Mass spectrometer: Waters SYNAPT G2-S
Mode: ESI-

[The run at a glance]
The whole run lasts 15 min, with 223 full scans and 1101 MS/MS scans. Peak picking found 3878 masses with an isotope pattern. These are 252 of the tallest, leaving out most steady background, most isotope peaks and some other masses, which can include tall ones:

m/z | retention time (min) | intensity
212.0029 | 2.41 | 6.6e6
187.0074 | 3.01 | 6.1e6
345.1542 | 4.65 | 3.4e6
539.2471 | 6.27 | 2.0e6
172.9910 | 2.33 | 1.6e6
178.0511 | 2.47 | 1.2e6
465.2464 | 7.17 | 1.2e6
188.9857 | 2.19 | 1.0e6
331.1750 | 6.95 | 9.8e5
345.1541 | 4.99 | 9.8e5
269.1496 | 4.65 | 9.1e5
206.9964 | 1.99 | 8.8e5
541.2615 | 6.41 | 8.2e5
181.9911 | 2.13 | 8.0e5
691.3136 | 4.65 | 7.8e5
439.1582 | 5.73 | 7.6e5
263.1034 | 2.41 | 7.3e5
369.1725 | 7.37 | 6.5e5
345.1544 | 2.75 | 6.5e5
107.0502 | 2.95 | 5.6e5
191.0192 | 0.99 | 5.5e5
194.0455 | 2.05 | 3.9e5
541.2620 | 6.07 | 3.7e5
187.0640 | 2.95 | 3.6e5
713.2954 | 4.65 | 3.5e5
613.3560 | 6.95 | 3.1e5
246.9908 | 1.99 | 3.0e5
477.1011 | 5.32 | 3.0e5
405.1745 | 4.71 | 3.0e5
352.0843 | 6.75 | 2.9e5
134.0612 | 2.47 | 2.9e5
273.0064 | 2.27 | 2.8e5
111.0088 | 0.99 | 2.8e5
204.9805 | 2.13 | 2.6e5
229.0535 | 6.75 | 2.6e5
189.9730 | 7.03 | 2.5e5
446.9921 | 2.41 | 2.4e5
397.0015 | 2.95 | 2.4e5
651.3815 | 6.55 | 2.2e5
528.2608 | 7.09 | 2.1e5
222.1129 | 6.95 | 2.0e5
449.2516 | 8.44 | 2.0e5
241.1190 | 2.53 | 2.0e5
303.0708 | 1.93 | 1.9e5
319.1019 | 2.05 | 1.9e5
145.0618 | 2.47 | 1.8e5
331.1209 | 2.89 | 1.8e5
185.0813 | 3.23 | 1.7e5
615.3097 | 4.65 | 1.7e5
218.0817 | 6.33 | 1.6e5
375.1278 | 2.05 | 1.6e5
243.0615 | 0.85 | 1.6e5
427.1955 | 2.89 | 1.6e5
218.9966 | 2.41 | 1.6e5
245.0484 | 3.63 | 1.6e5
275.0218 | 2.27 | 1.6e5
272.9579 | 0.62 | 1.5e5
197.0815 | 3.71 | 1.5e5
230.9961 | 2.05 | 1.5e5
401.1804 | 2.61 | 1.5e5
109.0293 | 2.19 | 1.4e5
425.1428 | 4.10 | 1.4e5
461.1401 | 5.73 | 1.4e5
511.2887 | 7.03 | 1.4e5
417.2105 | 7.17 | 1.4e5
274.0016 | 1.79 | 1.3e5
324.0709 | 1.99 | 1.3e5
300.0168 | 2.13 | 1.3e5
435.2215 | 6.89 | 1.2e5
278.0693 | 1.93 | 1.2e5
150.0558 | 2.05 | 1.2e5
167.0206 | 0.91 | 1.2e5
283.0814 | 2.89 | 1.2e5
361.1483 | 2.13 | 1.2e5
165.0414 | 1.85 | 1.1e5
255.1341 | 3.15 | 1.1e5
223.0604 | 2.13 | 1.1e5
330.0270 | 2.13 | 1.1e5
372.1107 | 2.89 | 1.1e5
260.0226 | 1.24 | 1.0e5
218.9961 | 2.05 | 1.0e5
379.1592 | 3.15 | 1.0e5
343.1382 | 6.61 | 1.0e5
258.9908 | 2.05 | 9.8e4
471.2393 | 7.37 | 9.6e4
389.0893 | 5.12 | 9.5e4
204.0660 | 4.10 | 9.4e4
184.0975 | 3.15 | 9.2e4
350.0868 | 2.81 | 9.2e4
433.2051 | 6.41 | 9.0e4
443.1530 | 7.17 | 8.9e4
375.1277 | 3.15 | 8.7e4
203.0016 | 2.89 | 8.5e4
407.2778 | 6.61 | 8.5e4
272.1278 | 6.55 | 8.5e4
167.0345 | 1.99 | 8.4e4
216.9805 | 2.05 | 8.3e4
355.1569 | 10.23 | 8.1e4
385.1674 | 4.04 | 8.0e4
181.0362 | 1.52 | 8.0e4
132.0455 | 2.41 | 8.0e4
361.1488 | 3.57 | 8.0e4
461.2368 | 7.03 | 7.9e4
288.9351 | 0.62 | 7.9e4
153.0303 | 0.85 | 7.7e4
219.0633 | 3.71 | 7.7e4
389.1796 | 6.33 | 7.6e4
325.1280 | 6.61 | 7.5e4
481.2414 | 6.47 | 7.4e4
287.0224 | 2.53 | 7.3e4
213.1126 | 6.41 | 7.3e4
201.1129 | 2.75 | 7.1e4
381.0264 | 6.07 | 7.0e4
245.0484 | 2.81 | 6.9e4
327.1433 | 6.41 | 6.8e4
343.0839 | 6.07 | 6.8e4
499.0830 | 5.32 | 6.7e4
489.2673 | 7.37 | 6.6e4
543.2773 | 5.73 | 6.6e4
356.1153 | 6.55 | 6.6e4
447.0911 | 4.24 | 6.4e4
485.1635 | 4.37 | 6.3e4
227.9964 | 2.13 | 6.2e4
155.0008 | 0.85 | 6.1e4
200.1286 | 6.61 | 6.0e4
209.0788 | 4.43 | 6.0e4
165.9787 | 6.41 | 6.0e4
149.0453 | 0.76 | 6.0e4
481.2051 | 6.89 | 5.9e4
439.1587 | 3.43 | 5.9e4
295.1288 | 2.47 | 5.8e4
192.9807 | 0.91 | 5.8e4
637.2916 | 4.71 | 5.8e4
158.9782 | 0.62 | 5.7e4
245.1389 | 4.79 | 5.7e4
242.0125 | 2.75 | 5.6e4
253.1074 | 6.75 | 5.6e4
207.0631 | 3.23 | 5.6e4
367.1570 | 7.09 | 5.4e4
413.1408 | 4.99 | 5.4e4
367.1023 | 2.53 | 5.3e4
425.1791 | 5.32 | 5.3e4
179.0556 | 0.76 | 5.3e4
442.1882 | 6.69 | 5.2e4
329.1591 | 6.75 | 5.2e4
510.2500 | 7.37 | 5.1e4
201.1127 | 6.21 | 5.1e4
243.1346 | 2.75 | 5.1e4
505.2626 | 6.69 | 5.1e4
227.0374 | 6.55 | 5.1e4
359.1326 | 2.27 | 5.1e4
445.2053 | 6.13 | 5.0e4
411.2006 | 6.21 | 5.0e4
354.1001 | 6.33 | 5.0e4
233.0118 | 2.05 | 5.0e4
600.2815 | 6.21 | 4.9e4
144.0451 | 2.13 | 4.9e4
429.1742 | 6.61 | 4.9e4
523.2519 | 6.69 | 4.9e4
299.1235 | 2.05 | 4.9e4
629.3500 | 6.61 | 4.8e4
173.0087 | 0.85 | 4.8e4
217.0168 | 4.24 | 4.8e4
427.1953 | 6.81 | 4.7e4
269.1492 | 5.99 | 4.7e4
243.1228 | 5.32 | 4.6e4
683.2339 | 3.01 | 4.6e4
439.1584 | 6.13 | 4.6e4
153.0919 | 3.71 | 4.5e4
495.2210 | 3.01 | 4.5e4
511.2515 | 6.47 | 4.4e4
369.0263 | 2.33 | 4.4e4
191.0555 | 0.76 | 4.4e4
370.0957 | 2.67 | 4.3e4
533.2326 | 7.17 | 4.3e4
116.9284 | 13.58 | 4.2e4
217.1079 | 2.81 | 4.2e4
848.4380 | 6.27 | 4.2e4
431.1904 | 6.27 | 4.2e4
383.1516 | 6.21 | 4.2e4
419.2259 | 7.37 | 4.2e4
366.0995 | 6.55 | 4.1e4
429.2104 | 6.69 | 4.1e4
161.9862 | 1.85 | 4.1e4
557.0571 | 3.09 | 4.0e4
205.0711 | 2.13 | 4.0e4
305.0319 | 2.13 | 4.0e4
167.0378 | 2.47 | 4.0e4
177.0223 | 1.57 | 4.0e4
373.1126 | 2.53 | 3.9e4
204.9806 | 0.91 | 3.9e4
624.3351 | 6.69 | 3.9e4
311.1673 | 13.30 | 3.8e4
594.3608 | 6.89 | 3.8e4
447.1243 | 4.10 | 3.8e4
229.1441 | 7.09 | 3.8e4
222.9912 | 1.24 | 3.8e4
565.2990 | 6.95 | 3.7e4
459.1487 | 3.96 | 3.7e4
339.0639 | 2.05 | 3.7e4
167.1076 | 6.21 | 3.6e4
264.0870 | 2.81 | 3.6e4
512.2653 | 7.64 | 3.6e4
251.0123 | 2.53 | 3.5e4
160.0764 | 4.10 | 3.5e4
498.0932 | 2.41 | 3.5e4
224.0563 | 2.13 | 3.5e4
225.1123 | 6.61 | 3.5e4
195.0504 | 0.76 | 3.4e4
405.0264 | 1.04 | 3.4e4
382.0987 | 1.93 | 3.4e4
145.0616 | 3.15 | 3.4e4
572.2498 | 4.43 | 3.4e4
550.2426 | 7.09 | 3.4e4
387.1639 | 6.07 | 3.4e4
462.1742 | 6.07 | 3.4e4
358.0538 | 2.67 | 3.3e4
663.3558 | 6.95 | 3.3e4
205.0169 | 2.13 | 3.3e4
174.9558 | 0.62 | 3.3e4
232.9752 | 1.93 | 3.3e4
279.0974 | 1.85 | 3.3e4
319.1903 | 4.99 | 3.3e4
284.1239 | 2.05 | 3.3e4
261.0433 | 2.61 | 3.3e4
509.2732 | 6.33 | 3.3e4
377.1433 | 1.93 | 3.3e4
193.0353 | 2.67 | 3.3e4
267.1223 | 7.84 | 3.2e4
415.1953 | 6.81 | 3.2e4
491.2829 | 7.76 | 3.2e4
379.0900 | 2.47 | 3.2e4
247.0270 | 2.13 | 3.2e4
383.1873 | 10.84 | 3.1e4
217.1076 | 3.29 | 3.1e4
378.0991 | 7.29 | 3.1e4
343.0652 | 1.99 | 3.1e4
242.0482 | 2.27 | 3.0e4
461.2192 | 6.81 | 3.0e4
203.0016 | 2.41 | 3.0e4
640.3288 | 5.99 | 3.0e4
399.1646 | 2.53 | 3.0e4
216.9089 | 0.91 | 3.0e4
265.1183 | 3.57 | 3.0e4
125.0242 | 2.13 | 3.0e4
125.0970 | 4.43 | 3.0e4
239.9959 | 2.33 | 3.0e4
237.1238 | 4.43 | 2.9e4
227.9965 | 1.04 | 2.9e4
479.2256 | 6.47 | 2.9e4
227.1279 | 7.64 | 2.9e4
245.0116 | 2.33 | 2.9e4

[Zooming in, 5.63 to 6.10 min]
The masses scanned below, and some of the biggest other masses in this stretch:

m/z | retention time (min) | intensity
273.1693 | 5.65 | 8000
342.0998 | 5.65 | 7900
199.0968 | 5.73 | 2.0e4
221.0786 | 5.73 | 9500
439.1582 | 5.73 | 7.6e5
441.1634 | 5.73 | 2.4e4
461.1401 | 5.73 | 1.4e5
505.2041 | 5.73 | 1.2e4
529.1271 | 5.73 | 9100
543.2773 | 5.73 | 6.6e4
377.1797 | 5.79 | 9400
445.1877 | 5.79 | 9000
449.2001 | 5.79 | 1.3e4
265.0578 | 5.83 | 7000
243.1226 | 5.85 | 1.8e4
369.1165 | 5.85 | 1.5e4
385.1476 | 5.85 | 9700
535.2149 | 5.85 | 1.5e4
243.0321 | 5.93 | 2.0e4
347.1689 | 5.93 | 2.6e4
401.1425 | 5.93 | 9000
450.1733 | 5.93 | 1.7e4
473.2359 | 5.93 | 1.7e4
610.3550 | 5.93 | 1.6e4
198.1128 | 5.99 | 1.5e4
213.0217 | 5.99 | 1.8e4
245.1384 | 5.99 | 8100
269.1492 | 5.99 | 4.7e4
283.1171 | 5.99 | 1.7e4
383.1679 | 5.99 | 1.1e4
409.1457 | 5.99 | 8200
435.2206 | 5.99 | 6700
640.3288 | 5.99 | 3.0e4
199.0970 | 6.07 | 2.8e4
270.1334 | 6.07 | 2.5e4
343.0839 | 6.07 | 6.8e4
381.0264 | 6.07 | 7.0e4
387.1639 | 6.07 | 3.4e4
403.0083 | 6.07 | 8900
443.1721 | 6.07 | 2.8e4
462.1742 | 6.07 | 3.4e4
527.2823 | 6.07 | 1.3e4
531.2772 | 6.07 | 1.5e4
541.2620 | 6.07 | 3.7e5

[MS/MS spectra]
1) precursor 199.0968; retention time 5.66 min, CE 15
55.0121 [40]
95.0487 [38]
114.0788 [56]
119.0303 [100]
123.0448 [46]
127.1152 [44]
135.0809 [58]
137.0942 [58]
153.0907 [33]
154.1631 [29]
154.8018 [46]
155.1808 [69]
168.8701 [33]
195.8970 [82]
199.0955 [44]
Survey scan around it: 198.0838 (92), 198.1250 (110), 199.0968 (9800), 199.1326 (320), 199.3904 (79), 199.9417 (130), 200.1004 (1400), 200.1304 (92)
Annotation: Ion formula probably C10H15O4-. Some main peaks are unassigned, so the spectrum may be mixed.

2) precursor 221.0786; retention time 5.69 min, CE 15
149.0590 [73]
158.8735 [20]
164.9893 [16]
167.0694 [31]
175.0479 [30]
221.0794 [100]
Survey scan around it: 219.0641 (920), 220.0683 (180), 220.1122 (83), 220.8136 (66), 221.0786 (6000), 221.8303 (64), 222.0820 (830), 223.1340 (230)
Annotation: Ion C10H14NaO4-, likely [M+Na-2H]- of C10H16O4; structure open. This ion alone may not settle the call. Confidence 0.74.
Annotated peaks: 221.0794 = C10H14NaO4- (precursor) | 167.0694 = C7H12NaO3- loss of C3H2O | 149.0590 = C7H10NaO2- loss of C3H4O2

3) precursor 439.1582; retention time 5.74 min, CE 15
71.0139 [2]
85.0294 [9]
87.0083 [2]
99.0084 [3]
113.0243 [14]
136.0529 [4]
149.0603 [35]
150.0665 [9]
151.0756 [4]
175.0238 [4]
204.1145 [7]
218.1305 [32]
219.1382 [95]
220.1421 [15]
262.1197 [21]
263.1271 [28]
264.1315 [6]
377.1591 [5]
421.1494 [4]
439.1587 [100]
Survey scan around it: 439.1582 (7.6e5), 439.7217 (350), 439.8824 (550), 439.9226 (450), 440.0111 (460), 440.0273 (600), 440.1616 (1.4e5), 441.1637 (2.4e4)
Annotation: [M-H]- of C21H28O10; a weak lead is gamma-CEHC glucuronide, Cc1c(OC2OC(C(=O)O)C(O)C(O)C2O)cc2c(c1C)OC(C)(CCC(=O)O)CC2 or something close to it. A better scan would help confirm this. Confidence 0.50.
Ranked candidates for C21H28O10 [M-H]-: gamma-CEHC glucuronide, Cc1c(OC2OC(C(=O)O)C(O)C(O)C2O)cc2c(c1C)OC(C)(CCC(=O)O)CC2 (40%) | other (60%)
Annotated peaks: 439.1587 = C21H27O10- (precursor) | 421.1494 = C21H25O9- loss of H2O | 377.1591 = C20H25O7- loss of CH2O3 | 263.1271 = C15H19O4- | 219.1382 = C14H19O2- | 175.0238 = C6H7O6- | 151.0756 = C9H11O2- | 149.0603 = C9H9O2- | 113.0243 = C5H5O3- | 85.0294 = C4H5O2-

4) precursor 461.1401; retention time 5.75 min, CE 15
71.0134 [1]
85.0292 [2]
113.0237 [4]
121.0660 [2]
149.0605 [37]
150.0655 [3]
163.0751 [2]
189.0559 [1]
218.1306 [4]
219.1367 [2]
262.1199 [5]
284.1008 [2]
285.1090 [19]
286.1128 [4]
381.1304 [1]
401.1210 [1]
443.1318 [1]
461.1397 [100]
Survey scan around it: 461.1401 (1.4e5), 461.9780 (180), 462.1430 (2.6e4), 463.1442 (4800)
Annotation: Appears at about the same time as scan 3, and the two masses fit one molecule, C21H28O10, as [M-H]- there and [M+Na-2H]- here. [M+Na-2H]- of C21H28O10; a weak lead is gamma-CEHC glucuronide, Cc1c(OC2OC(C(=O)O)C(O)C(O)C2O)cc2c(c1C)OC(C)(CCC(=O)O)CC2 or something close to it. This ion alone may not settle the call. Confidence 0.50.
Annotated peaks: 461.1397 = C21H26NaO10- (precursor) | 285.1090 = C15H18NaO4- | 219.1367 = C12H20NaO2- | 149.0605 = C9H9O2- | 121.0660 = C8H9O- | 113.0237 = C5H5O3- | 85.0292 = C4H5O2-

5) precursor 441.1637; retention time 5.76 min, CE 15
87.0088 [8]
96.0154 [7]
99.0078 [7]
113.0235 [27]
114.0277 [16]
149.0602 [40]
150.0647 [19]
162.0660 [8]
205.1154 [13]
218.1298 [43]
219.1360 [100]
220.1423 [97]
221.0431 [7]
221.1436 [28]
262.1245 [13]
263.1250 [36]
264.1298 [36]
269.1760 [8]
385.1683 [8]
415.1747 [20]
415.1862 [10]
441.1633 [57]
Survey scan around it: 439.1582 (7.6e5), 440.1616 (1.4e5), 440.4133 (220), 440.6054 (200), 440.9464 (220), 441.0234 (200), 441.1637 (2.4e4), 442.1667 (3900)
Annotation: No formula scored well. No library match.

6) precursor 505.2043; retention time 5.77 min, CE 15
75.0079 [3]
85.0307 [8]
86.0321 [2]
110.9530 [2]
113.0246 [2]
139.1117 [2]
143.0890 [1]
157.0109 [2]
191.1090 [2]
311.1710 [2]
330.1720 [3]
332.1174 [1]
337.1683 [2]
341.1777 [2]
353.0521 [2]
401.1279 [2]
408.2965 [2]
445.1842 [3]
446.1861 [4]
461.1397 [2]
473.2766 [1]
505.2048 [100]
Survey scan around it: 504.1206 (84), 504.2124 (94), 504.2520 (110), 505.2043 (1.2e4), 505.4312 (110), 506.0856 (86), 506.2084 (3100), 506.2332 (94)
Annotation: Ion formula probably C26H33O10-. A better scan would help confirm this.

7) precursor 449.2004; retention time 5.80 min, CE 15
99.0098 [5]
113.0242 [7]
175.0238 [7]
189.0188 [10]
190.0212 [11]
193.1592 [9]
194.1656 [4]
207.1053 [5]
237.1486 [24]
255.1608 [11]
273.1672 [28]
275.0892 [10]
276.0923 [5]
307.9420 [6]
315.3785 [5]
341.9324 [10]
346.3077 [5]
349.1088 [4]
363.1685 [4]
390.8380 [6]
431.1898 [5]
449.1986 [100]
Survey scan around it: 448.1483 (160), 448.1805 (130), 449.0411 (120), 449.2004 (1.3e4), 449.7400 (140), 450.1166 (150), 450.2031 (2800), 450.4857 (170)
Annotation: Precursor loses H2O to 431.1898, C6H8O6 to 273.1672. No formula scored well. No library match.

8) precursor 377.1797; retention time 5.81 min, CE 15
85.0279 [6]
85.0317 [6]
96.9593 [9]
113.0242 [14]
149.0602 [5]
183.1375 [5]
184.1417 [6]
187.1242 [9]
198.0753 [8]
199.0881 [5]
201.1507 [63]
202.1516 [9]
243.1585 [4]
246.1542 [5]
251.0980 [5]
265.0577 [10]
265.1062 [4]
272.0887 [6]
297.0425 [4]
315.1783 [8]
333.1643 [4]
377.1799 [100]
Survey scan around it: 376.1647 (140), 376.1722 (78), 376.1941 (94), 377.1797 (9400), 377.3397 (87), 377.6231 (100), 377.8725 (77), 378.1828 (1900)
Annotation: Ion formula probably C17H29O9-. A better scan would help confirm this. Confidence 0.75.
Annotated peaks: 377.1799 = C17H29O9- (precursor) | 315.1783 = C16H27O6- loss of CH2O3 | 265.1062 = C14H17O5- | 265.0577 = C9H13O9- | 243.1585 = C13H23O4- | 201.1507 = C11H21O3- | 183.1375 = C11H19O2- | 149.0602 = C9H9O2- | 113.0242 = C5H5O3-

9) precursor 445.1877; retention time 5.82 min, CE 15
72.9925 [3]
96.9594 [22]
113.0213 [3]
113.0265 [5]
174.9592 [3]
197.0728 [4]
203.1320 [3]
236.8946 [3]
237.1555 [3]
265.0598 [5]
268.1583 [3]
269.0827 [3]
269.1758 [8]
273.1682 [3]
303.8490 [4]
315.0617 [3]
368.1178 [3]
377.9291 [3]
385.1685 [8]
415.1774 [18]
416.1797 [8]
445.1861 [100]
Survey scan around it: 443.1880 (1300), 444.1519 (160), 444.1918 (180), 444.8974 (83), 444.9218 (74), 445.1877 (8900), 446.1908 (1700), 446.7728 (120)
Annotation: Precursor loses CH2O to 415.1774, C2H4O2 to 385.1685. No formula scored well. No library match.

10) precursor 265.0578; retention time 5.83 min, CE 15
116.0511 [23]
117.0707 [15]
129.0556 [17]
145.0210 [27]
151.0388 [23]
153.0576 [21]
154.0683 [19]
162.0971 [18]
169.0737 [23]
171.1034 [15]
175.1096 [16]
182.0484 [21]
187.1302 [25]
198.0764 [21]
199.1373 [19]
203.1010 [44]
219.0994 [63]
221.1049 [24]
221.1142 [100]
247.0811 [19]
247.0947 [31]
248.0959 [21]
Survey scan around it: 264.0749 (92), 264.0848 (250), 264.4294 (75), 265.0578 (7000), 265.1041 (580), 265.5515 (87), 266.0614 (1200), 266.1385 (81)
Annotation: Ion formula probably C13H10N2NaO3-. This ion alone may not settle the call. Some main peaks are unassigned, so the spectrum may be mixed.

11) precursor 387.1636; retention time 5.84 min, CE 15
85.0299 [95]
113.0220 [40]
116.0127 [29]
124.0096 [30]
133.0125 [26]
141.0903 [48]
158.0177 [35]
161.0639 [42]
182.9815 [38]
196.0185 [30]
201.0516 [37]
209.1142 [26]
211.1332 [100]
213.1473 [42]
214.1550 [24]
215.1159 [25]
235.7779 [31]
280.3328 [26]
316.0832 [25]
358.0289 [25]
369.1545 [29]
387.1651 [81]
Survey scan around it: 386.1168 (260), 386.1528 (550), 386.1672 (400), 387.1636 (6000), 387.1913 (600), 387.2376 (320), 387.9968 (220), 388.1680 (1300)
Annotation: Ion formula probably C18H27O9-. A better scan would help confirm this. Some main peaks are unassigned, so the spectrum may be mixed.

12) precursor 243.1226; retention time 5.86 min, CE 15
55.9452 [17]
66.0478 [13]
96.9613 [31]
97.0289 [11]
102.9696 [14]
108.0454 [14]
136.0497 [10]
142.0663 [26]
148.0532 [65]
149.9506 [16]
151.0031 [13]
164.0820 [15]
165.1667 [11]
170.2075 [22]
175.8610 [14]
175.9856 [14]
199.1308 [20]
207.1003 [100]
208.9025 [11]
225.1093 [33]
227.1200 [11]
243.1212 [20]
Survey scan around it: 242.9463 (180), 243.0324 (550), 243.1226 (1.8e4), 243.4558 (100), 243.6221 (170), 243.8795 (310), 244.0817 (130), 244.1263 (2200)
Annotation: The ion is C12H19O5-. A better scan would help confirm this.

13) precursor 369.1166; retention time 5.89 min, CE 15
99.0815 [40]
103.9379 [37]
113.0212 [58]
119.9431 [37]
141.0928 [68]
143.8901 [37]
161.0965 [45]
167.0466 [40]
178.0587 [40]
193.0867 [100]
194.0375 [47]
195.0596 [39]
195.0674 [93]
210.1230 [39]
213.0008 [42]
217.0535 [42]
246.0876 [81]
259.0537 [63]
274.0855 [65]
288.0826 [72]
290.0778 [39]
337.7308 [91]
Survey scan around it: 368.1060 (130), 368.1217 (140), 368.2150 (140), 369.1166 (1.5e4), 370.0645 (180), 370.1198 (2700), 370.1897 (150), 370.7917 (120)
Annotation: Ion formula probably C17H21O9-. A better scan would help confirm this. Some main peaks are unassigned, so the spectrum may be mixed.

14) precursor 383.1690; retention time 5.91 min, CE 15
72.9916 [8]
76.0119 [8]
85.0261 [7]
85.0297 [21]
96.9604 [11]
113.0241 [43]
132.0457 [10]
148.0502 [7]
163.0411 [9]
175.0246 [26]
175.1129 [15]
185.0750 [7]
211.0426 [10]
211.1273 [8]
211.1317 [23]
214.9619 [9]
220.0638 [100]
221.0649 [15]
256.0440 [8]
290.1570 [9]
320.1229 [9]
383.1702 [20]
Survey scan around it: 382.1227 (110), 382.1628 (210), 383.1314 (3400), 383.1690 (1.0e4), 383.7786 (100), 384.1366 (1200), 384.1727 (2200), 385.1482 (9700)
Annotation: Ion formula probably C19H27O8-. A better scan would help confirm this.

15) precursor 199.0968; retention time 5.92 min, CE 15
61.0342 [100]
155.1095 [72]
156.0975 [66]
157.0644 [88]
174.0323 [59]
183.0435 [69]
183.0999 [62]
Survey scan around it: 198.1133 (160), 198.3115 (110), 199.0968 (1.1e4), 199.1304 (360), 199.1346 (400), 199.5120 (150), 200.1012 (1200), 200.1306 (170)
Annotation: Ion formula probably C10H15O4-. A better scan would help confirm this. Some main peaks are unassigned, so the spectrum may be mixed.

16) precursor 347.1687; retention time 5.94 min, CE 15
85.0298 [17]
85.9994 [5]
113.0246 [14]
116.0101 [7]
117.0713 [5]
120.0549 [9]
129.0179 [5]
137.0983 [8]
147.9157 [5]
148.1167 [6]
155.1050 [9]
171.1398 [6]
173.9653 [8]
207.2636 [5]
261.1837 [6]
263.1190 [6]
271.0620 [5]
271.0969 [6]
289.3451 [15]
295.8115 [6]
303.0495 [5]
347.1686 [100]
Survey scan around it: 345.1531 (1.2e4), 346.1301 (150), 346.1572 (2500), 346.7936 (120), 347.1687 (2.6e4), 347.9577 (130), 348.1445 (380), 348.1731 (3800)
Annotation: Ion formula probably C16H27O8-. A better scan would help confirm this.

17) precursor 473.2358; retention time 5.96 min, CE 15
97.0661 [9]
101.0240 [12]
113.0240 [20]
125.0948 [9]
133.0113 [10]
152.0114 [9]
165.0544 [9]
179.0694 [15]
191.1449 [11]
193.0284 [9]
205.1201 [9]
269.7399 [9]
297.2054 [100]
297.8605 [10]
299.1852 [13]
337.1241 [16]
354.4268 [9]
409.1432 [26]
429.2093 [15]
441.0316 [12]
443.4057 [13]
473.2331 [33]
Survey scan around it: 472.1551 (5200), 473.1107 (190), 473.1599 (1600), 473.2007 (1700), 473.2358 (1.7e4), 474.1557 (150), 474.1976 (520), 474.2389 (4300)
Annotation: Ion formula probably C23H37O10-. A better scan would help confirm this. Confidence 0.79.
Annotated peaks: 473.2331 = C23H37O10- (precursor) | 429.2093 = C21H33O9- loss of C2H4O | 299.1852 = C16H27O5- | 297.2054 = C17H29O4- | 191.1449 = C13H19O- | 165.0544 = C9H9O3- | 113.0240 = C5H5O3- | 101.0240 = C4H5O3- | 97.0661 = C6H9O-

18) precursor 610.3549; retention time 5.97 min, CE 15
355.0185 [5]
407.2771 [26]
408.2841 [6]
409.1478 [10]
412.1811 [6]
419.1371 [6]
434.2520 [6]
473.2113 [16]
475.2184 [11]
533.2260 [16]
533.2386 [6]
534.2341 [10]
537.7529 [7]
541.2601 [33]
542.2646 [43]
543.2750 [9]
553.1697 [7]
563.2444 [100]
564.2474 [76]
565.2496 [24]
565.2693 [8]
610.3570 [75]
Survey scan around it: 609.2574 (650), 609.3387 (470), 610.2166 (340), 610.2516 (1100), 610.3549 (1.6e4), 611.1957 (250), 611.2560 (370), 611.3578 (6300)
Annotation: Ion formula probably C32H52NO10-. A better scan would help confirm this. Some main peaks are unassigned, so the spectrum may be mixed.

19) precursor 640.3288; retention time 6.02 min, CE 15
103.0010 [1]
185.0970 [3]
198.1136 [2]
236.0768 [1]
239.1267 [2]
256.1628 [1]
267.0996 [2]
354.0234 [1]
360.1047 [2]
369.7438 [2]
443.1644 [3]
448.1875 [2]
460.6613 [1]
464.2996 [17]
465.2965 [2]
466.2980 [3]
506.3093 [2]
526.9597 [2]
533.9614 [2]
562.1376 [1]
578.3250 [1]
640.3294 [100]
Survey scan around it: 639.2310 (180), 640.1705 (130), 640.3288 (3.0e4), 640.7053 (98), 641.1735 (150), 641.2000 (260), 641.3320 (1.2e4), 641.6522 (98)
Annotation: Precursor loses C6H8O6 to 464.2996. No formula scored well. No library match.

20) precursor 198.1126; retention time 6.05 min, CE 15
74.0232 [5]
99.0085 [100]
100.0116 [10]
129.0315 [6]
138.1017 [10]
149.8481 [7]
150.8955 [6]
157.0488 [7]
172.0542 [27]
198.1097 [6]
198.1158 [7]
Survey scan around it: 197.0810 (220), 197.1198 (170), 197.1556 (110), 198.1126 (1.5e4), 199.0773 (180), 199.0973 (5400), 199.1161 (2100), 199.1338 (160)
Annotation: Ion C10H16NO3-, likely [M-H]- of C10H17NO3; structure open. A better scan would help confirm this. Confidence 0.85.
Annotated peaks: 99.0085 = C4H3O3- loss of C6H13N

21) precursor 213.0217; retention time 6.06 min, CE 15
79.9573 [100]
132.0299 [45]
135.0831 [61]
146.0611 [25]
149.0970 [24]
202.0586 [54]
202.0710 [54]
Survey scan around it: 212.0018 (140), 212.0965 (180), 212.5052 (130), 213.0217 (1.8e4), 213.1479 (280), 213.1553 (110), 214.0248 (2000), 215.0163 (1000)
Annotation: The ion is C9H9O4S-. A better scan would help confirm this. Some main peaks are unassigned, so the spectrum may be mixed.

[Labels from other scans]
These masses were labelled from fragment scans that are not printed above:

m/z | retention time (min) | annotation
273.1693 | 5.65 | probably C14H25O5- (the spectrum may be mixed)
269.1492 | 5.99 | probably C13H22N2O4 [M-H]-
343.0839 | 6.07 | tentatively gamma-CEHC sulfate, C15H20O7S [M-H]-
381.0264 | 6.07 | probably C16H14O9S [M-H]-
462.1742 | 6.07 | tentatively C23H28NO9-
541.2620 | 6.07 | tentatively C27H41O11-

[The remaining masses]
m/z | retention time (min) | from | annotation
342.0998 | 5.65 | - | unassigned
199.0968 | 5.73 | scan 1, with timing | probably [M-H]- of the molecule that gives 221.0786 (C10H16O4)
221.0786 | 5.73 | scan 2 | probably C10H16O4 [M+Na-2H]-
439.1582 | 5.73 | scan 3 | tentatively gamma-CEHC glucuronide or an isomer, C21H28O10 [M-H]-
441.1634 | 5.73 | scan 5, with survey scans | probably an isotope peak of 439.1582
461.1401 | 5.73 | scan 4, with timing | probably [M+Na-2H]- of the molecule that gives 439.1582 (tentatively gamma-CEHC glucuronide or an isomer)
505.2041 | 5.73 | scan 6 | tentatively C26H33O10-
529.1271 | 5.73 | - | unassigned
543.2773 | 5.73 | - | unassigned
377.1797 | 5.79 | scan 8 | tentatively C17H29O9-
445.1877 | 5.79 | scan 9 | unassigned
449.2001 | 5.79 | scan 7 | unassigned
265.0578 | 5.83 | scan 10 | tentatively C13H10N2NaO3- (the spectrum may be mixed)
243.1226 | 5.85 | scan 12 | probably C12H19O5-
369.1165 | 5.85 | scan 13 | tentatively C17H21O9- (the spectrum may be mixed)
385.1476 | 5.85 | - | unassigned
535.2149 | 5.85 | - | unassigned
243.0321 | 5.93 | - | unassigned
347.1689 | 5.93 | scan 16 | tentatively C16H27O8-
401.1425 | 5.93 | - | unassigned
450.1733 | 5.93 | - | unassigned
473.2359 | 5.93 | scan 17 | tentatively C23H37O10-
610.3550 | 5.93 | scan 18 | tentatively C32H52NO10- (the spectrum may be mixed)
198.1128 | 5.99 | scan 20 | probably C10H17NO3 [M-H]-
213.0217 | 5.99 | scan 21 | probably C9H9O4S- (the spectrum may be mixed)
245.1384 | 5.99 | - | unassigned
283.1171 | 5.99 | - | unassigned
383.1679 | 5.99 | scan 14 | tentatively C19H27O8-
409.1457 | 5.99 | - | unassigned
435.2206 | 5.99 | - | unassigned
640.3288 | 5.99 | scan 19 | unassigned
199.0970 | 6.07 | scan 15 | tentatively C10H15O4- (the spectrum may be mixed)
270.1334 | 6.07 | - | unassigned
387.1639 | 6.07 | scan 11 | tentatively C18H27O9- (the spectrum may be mixed)
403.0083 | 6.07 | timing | probably [M+Na-2H]- of the molecule that gives 381.0264 (C16H14O9S)
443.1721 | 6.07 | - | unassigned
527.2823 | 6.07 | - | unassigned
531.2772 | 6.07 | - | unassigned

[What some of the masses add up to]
- At 5.73 min, 2 masses probably come from one molecule, tentatively gamma-CEHC glucuronide or an isomer (C21H28O10): 439.1582 [M-H]- and 461.1401 [M+Na-2H]-.
- At 5.73 min, 2 masses probably come from one molecule, C10H16O4: 221.0786 [M+Na-2H]- and 199.0968 [M-H]-.
- At 6.07 min, 2 masses probably come from one molecule, C16H14O9S: 381.0264 [M-H]- and 403.0083 [M+Na-2H]-.